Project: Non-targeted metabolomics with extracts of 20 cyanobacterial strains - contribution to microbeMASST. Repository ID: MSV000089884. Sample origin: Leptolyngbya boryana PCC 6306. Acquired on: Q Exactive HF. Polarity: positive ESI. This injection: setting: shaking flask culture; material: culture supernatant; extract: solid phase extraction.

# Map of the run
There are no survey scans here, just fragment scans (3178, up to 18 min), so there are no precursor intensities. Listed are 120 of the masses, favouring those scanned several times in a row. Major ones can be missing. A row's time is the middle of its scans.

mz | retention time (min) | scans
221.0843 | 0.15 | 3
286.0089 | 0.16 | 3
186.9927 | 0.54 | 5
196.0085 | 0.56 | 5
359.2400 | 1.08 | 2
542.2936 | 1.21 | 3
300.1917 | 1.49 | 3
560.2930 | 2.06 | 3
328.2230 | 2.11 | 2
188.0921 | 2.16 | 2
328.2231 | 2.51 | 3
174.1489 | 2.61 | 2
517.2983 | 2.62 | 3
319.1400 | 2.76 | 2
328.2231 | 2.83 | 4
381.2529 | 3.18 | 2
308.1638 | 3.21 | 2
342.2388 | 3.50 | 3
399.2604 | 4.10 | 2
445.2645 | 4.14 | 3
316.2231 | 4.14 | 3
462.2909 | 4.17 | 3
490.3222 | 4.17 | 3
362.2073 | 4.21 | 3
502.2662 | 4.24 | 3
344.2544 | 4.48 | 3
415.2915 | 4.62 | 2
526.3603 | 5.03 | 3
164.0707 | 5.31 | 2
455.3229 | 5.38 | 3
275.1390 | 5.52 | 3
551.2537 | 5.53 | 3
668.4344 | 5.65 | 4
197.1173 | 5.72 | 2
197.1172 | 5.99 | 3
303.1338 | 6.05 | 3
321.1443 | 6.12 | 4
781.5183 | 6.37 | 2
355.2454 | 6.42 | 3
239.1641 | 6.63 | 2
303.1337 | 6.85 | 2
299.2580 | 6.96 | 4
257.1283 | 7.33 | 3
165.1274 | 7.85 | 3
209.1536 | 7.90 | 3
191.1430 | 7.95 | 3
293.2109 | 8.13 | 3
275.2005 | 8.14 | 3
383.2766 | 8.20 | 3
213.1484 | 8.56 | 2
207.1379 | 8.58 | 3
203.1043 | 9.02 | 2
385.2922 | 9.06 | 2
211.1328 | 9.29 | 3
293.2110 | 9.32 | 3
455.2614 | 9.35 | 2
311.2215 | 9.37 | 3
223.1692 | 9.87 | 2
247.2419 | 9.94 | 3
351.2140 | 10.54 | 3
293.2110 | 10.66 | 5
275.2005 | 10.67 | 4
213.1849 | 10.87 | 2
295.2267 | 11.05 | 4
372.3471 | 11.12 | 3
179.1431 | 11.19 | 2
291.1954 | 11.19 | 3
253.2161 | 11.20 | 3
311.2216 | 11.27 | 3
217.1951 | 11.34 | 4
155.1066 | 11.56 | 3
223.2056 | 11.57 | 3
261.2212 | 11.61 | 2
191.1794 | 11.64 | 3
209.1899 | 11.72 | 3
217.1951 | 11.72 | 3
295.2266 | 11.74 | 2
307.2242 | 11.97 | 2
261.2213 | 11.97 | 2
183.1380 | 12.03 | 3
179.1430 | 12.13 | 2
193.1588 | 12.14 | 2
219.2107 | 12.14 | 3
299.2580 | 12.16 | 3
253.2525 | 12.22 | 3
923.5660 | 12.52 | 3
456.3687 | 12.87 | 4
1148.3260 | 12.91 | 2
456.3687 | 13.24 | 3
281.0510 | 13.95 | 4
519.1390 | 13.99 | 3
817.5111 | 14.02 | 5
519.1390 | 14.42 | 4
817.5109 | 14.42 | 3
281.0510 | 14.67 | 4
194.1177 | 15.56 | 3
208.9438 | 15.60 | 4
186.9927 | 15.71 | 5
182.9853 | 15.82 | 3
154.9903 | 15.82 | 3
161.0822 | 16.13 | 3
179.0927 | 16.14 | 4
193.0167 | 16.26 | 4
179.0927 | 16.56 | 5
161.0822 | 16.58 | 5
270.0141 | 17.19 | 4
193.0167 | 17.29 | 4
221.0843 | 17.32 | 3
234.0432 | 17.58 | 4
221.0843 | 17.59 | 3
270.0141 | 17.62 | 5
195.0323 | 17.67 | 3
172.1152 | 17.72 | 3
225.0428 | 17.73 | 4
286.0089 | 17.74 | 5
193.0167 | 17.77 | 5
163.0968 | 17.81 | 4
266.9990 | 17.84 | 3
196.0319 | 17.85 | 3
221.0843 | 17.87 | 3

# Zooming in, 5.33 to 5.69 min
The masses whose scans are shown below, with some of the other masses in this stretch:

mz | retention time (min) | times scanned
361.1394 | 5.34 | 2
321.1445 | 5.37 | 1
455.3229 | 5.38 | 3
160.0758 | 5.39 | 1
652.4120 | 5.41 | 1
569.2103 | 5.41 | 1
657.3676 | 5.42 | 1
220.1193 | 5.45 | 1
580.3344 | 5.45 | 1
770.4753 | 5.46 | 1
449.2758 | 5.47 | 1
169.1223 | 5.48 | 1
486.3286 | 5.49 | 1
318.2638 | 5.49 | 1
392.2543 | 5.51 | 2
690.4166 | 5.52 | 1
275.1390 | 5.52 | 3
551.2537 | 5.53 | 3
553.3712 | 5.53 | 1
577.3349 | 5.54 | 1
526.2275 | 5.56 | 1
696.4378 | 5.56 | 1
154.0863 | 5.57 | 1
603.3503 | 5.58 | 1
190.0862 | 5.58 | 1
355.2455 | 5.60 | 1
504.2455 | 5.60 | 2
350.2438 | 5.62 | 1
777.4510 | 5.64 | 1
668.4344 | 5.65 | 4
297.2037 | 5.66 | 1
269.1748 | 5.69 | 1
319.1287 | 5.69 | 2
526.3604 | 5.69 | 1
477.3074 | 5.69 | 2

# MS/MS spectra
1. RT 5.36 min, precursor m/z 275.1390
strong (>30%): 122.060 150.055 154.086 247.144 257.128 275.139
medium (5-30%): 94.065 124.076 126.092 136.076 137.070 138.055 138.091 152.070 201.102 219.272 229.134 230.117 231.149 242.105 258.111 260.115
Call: Ion C15H19N2O3+, likely [M+H]+ of C15H18N2O3; structure open. Confidence 0.82.
Peak formulas, by exact mass:
  94.065 = C6H8N+
  122.060 = C7H8NO+
  124.076 = C7H10NO+
  126.092 = C7H12NO+
  136.076 = C8H10NO+
  137.070 = C7H9N2O+
  138.055 = C7H8NO2+
  138.091 = C8H12NO+
  150.055 = C8H8NO2+
  152.070 = C8H10NO2+
  154.086 = C8H12NO2+
  201.102 = C12H13N2O+
  229.134 = C14H17N2O+
  247.144 = C14H19N2O2+
  257.128 = C15H17N2O2+
  275.139 = C15H19N2O3+ precursor

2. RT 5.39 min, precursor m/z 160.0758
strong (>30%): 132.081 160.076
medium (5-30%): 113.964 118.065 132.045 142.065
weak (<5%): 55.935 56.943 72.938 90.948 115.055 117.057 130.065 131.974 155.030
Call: Composition C10H10NO+; not identified further. Confidence 1.00.
Peak formulas, by exact mass:
  115.055 = C9H7+
  118.065 = C8H8N+
  132.045 = C8H6NO+
  132.081 = C9H10N+
  142.065 = C10H8N+
  160.076 = C10H10NO+ precursor

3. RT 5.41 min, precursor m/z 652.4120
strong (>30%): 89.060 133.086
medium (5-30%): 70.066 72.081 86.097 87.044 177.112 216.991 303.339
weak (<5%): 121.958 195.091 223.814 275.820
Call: [M+NH4]+ of C28H58O15, probably HO-PEG14-OH, OCCOCCOCCOCCOCCOCCOCCOCCOCCOCCOCCOCCOCCOCCO. Confidence 0.82.
Peak formulas, by exact mass:
  87.044 = C4H7O2+
  89.060 = C4H9O2+
  133.086 = C6H13O3+
  177.112 = C8H17O4+
Candidates for C28H58O15 [M+NH4]+, with the chance of each:
  HO-PEG14-OH, OCCOCCOCCOCCOCCOCCOCCOCCOCCOCCOCCOCCOCCOCCO: 0.82
  none of these: 0.18

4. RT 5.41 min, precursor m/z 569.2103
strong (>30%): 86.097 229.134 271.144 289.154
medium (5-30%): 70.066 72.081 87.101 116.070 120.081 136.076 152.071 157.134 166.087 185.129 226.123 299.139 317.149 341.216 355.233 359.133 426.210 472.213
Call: Fragments with one fitting formula: 166.087 C9H12NO2+, 157.134 C8H17N2O+, 152.071 C8H10NO2+, 136.076 C8H10NO+, 120.081 C8H10N+, 86.097 C5H12N+, 72.081 C4H10N+, 70.066 C4H8N+.

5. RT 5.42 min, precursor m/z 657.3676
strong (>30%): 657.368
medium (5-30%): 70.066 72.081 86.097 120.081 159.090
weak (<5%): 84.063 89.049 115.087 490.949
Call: Elutes with scan 3, and the two masses fit one molecule, C28H58O15, as [M+NH4]+ there and [M+Na]+ here. Without that clue: Fragments with one fitting formula: 120.081 C8H10N+, 115.087 C5H11N2O+, 86.097 C5H12N+, 72.081 C4H10N+, 70.066 C4H8N+.

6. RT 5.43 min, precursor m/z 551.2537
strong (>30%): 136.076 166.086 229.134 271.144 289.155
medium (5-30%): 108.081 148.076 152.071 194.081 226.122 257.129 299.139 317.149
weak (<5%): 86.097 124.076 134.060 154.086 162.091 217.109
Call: Fragments with one fitting formula: 152.071 C8H10NO2+, 148.076 C9H10NO+, 136.076 C8H10NO+, 108.081 C7H10N+.

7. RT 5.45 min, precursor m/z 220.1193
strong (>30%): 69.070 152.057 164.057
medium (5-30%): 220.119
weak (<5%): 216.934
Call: Ion C10H14N5O+, likely [M+H]+ of C10H13N5O; structure open. Confidence 0.97.
Peak formulas, by exact mass:
  69.070 = C5H9+
  152.057 = C5H6N5O+
  164.057 = C6H6N5O+
  220.119 = C10H14N5O+ precursor
Candidates for C10H13N5O [M+H]+, with the chance of each:
  8-oxo-isopentenyladenine, CC(C)=CCNc1ncnc2[nH]c(=O)[nH]c12: 0.42
  6-(3-methylbut-2-enylimino)-3,5-dihydropurin-2-one, CC(C)=CCN=C1NC(=O)NC2=NC=NC21: 0.18
  none of these: 0.40

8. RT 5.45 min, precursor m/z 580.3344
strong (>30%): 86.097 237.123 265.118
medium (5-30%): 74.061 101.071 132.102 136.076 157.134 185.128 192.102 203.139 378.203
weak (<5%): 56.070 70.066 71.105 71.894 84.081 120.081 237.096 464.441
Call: Fragments with one fitting formula: 157.134 C8H17N2O+, 136.076 C8H10NO+, 132.102 C6H14NO2+, 101.071 C4H9N2O+, 86.097 C5H12N+.

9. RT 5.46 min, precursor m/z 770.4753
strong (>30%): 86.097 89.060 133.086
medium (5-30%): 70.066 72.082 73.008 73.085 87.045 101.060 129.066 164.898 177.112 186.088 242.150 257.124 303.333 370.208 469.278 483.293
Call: Fragments with one fitting formula: 133.086 C6H13O3+, 129.066 C5H9N2O2+, 101.060 C5H9O2+, 89.060 C4H9O2+, 87.045 C4H7O2+, 86.097 C5H12N+, 70.066 C4H8N+.

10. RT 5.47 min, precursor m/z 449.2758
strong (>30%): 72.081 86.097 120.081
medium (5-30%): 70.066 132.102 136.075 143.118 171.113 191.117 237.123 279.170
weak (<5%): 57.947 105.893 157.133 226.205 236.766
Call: Ion C23H37N4O5+, likely [M+H]+ of C23H36N4O5; structure open. Confidence 0.97.
Peak formulas, by exact mass:
  70.066 = C4H8N+
  72.081 = C4H10N+
  86.097 = C5H12N+
  120.081 = C8H10N+
  132.102 = C6H14NO2+
  136.075 = C8H10NO+
  143.118 = C7H15N2O+
  157.133 = C8H17N2O+
  171.113 = C8H15N2O2+
  237.123 = C12H17N2O3+
  279.170 = C15H23N2O3+

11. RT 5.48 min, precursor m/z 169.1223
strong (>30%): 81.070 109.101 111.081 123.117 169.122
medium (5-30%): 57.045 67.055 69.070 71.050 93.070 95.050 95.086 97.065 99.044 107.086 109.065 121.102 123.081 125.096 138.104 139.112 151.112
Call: Composition C10H17O2+; not identified further. Confidence 1.00.
Peak formulas, by exact mass:
  67.055 = C5H7+
  69.070 = C5H9+
  71.050 = C4H7O+
  81.070 = C6H9+
  93.070 = C7H9+
  95.050 = C6H7O+
  95.086 = C7H11+
  97.065 = C6H9O+
  99.044 = C5H7O2+
  107.086 = C8H11+
  109.065 = C7H9O+
  109.101 = C8H13+
  111.081 = C7H11O+
  121.102 = C9H13+
  123.081 = C8H11O+
  123.117 = C9H15+
  125.096 = C8H13O+
  139.112 = C9H15O+
  151.112 = C10H15O+
  169.122 = C10H17O2+ precursor

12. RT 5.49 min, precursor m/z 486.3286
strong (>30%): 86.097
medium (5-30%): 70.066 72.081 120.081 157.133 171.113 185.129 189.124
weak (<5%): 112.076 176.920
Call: Best ion formula, uncertain: C23H44N5O6+. Confidence 0.73.
Peak formulas, by exact mass:
  70.066 = C4H8N+
  72.081 = C4H10N+
  86.097 = C5H12N+
  120.081 = C8H10N+
  171.113 = C8H15N2O2+
  185.129 = C9H17N2O2+
  189.124 = C8H17N2O3+

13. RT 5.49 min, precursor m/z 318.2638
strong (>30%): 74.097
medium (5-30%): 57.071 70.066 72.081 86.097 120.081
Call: Best ion formula, uncertain: C17H36NO4+. This spectrum alone may not be enough to confirm it. Confidence 0.73.
Peak formulas, by exact mass:
  57.071 = C4H9+
  70.066 = C4H8N+
  72.081 = C4H10N+
  74.097 = C4H12N+
  86.097 = C5H12N+
  120.081 = C8H10N+

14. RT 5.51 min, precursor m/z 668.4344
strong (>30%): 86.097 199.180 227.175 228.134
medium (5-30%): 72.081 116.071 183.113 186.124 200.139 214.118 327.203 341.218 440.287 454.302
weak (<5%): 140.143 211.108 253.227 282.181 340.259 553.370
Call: Fragments with one fitting formula: 116.071 C5H10NO2+, 86.097 C5H12N+, 72.081 C4H10N+.

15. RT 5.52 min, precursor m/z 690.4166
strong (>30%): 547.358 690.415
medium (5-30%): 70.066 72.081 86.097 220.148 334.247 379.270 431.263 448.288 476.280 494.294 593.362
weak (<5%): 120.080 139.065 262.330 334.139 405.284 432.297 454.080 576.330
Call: Fragments with one fitting formula: 86.097 C5H12N+, 72.081 C4H10N+, 70.066 C4H8N+.

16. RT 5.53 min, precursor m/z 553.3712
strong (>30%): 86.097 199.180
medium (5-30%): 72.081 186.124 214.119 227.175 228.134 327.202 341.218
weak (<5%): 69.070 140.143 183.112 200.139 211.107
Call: Best ion formula, uncertain: C27H49N6O6+. Confidence 0.55.
Peak formulas, by exact mass:
  72.081 = C4H10N+
  86.097 = C5H12N+
  186.124 = C8H16N3O2+
  199.180 = C11H23N2O+
  214.119 = C9H16N3O3+
  227.175 = C12H23N2O2+
  228.134 = C10H18N3O3+

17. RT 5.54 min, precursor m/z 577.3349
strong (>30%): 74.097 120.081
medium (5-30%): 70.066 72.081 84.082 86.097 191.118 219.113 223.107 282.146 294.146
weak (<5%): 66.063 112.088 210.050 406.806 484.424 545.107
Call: Fragments with one fitting formula: 120.081 C8H10N+, 86.097 C5H12N+, 74.097 C4H12N+, 72.081 C4H10N+, 70.066 C4H8N+.

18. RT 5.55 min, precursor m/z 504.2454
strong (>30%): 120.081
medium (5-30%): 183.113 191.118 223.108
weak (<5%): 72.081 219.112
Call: Composition C24H34N5O7+; not identified further. Confidence 0.99. Likely class: Polypeptides.
Peak formulas, by exact mass:
  120.081 = C8H10N+
  183.113 = C9H15N2O2+
  191.118 = C11H15N2O+
  223.108 = C11H15N2O3+

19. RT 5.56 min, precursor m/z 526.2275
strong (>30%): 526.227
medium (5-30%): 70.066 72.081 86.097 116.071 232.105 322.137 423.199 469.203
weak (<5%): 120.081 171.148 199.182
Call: Ion C24H33N5NaO7+, likely [M+Na]+ of C24H33N5O7; structure open. This ion alone may not settle the call. Confidence 0.79.
Peak formulas, by exact mass:
  70.066 = C4H8N+
  72.081 = C4H10N+
  86.097 = C5H12N+
  116.071 = C5H10NO2+
  120.081 = C8H10N+
  199.182 = C11H23N2O+
  232.105 = C7H14N5O4+
  322.137 = C10H20N5O7+
  423.199 = C18H30N3NaO7+•
  526.227 = C24H33N5NaO7+ precursor

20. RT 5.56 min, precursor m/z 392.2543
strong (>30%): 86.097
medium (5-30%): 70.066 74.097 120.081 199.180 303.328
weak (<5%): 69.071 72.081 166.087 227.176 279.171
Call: [M+H]+ of C21H33N3O4; a weak lead is Leu-Leu-Phe, CC(C)CC(N)C(=O)NC(CC(C)C)C(=O)NC(Cc1ccccc1)C(=O)O or something close to it. Confidence 0.52. Likely class: Polypeptides.
Peak formulas, by exact mass:
  69.071 = C5H9+
  70.066 = C4H8N+
  74.097 = C4H12N+
  86.097 = C5H12N+
  120.081 = C8H10N+
  199.180 = C11H23N2O+
  279.171 = C15H23N2O3+
Candidates for C21H33N3O4 [M+H]+, with the chance of each:
  Leu-Leu-Phe, CC(C)CC(N)C(=O)NC(CC(C)C)C(=O)NC(Cc1ccccc1)C(=O)O: 0.21
  Ile-Leu-Phe, CCC(C)C(N)C(=O)NC(CC(C)C)C(=O)NC(Cc1ccccc1)C(=O)O: 0.05
  Leu-Ile-Phe, CCC(C)C(NC(=O)C(N)CC(C)C)C(=O)NC(Cc1ccccc1)C(=O)O: 0.05
  Ile-Ile-Phe, CCC(C)C(N)C(=O)NC(C(=O)NC(Cc1ccccc1)C(=O)O)C(C)CC: 0.04
  none of these: 0.65

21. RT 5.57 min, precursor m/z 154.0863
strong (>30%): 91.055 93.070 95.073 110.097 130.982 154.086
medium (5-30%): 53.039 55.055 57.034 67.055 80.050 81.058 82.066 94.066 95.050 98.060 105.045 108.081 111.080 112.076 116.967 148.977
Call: Composition C8H12NO2+; not identified further. Confidence 1.00.
Peak formulas, by exact mass:
  53.039 = C4H5+
  55.055 = C4H7+
  57.034 = C3H5O+
  67.055 = C5H7+
  80.050 = C5H6N+
  82.066 = C5H8N+
  91.055 = C7H7+
  93.070 = C7H9+
  94.066 = C6H8N+
  95.050 = C6H7O+
  98.060 = C5H8NO+
  108.081 = C7H10N+
  110.097 = C7H12N+
  111.080 = C7H11O+
  112.076 = C6H10NO+
  154.086 = C8H12NO2+ precursor

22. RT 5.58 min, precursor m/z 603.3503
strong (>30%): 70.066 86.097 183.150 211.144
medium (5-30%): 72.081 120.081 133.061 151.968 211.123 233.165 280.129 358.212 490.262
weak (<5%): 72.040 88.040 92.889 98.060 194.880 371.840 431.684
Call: Ion C30H47N6O7+, likely [M+H]+ of C30H46N6O7; structure open. Confidence 0.75.
Peak formulas, by exact mass:
  70.066 = C4H8N+
  72.081 = C4H10N+
  86.097 = C5H12N+
  88.040 = C3H6NO2+
  98.060 = C5H8NO+
  120.081 = C8H10N+
  133.061 = C4H9N2O3+
  183.150 = C10H19N2O+
  211.123 = C14H15N2+
  211.144 = C11H19N2O2+
  233.165 = C14H21N2O+
  280.129 = C13H18N3O4+

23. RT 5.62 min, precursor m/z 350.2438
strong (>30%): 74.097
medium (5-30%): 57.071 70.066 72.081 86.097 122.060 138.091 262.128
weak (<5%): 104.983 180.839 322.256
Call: Formula C19H31N3O3 ([M+H]+), rings plus double bonds: 6. No structure assigned.
Peak formulas, by exact mass:
  57.071 = C4H9+
  70.066 = C4H8N+
  72.081 = C4H10N+
  74.097 = C4H12N+
  86.097 = C5H12N+
  122.060 = C7H8NO+
  138.091 = C8H12NO+

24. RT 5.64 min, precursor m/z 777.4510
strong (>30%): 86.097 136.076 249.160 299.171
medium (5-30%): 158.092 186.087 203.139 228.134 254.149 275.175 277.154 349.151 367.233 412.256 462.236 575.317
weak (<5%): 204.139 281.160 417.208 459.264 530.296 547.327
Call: Fragments with one fitting formula: 136.076 C8H10NO+, 86.097 C5H12N+.

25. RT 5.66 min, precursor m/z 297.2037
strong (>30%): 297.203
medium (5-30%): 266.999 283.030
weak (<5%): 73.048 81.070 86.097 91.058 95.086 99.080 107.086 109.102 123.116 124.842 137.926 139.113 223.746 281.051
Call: Fragments with one fitting formula: 99.080 C6H11O+, 95.086 C7H11+, 86.097 C5H12N+, 81.070 C6H9+.

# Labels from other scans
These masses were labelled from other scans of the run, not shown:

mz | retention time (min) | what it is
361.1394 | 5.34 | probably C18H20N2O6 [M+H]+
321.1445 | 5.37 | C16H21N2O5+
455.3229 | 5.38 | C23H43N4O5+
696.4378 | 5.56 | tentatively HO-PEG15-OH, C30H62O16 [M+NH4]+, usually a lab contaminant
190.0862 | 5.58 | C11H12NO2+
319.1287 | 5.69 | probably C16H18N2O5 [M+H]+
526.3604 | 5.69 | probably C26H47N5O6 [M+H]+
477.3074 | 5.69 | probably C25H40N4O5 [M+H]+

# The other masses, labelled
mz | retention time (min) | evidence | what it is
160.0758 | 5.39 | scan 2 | C10H10NO+
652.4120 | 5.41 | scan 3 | likely HO-PEG14-OH, C28H58O15 [M+NH4]+, usually a lab contaminant
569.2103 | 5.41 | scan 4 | not assigned
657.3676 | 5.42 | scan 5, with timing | probably [M+Na]+ of the molecule that gives 652.4120 (likely HO-PEG14-OH), usually a lab contaminant
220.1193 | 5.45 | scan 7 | probably C10H13N5O [M+H]+
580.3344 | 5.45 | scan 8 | not assigned
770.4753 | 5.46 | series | probably an ethoxylated polymer, in a series with steps of C2H4O
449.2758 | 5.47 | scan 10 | probably C23H36N4O5 [M+H]+
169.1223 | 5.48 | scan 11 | C10H17O2+
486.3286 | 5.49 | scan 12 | tentatively C23H44N5O6+
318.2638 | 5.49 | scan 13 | tentatively C17H36NO4+
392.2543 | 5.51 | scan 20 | tentatively Leu-Leu-Phe or an isomer, C21H33N3O4 [M+H]+
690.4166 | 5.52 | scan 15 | not assigned
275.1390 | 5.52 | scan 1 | probably C15H18N2O3 [M+H]+
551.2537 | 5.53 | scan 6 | not assigned
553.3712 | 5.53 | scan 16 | tentatively C27H49N6O6+
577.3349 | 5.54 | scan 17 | not assigned
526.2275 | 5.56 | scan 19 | probably C24H33N5O7 [M+Na]+
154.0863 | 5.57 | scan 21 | C8H12NO2+
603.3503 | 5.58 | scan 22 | probably C30H46N6O7 [M+H]+
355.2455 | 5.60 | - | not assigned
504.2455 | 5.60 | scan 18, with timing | probably [M+H]+ of the molecule that gives 526.2275 (C24H33N5O7)
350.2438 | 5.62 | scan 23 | probably C19H31N3O3 [M+H]+
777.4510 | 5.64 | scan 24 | not assigned
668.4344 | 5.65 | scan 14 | not assigned
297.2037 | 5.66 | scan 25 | not assigned
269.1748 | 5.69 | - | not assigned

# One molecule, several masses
- At 5.41 min, 2 masses probably come from one molecule, likely HO-PEG14-OH (C28H58O15), usually a lab contaminant: 652.4120 [M+NH4]+ and 657.3676 [M+Na]+.
- At 5.56 min, 2 masses probably come from one molecule, C24H33N5O7: 526.2275 [M+Na]+ and 504.2455 [M+H]+.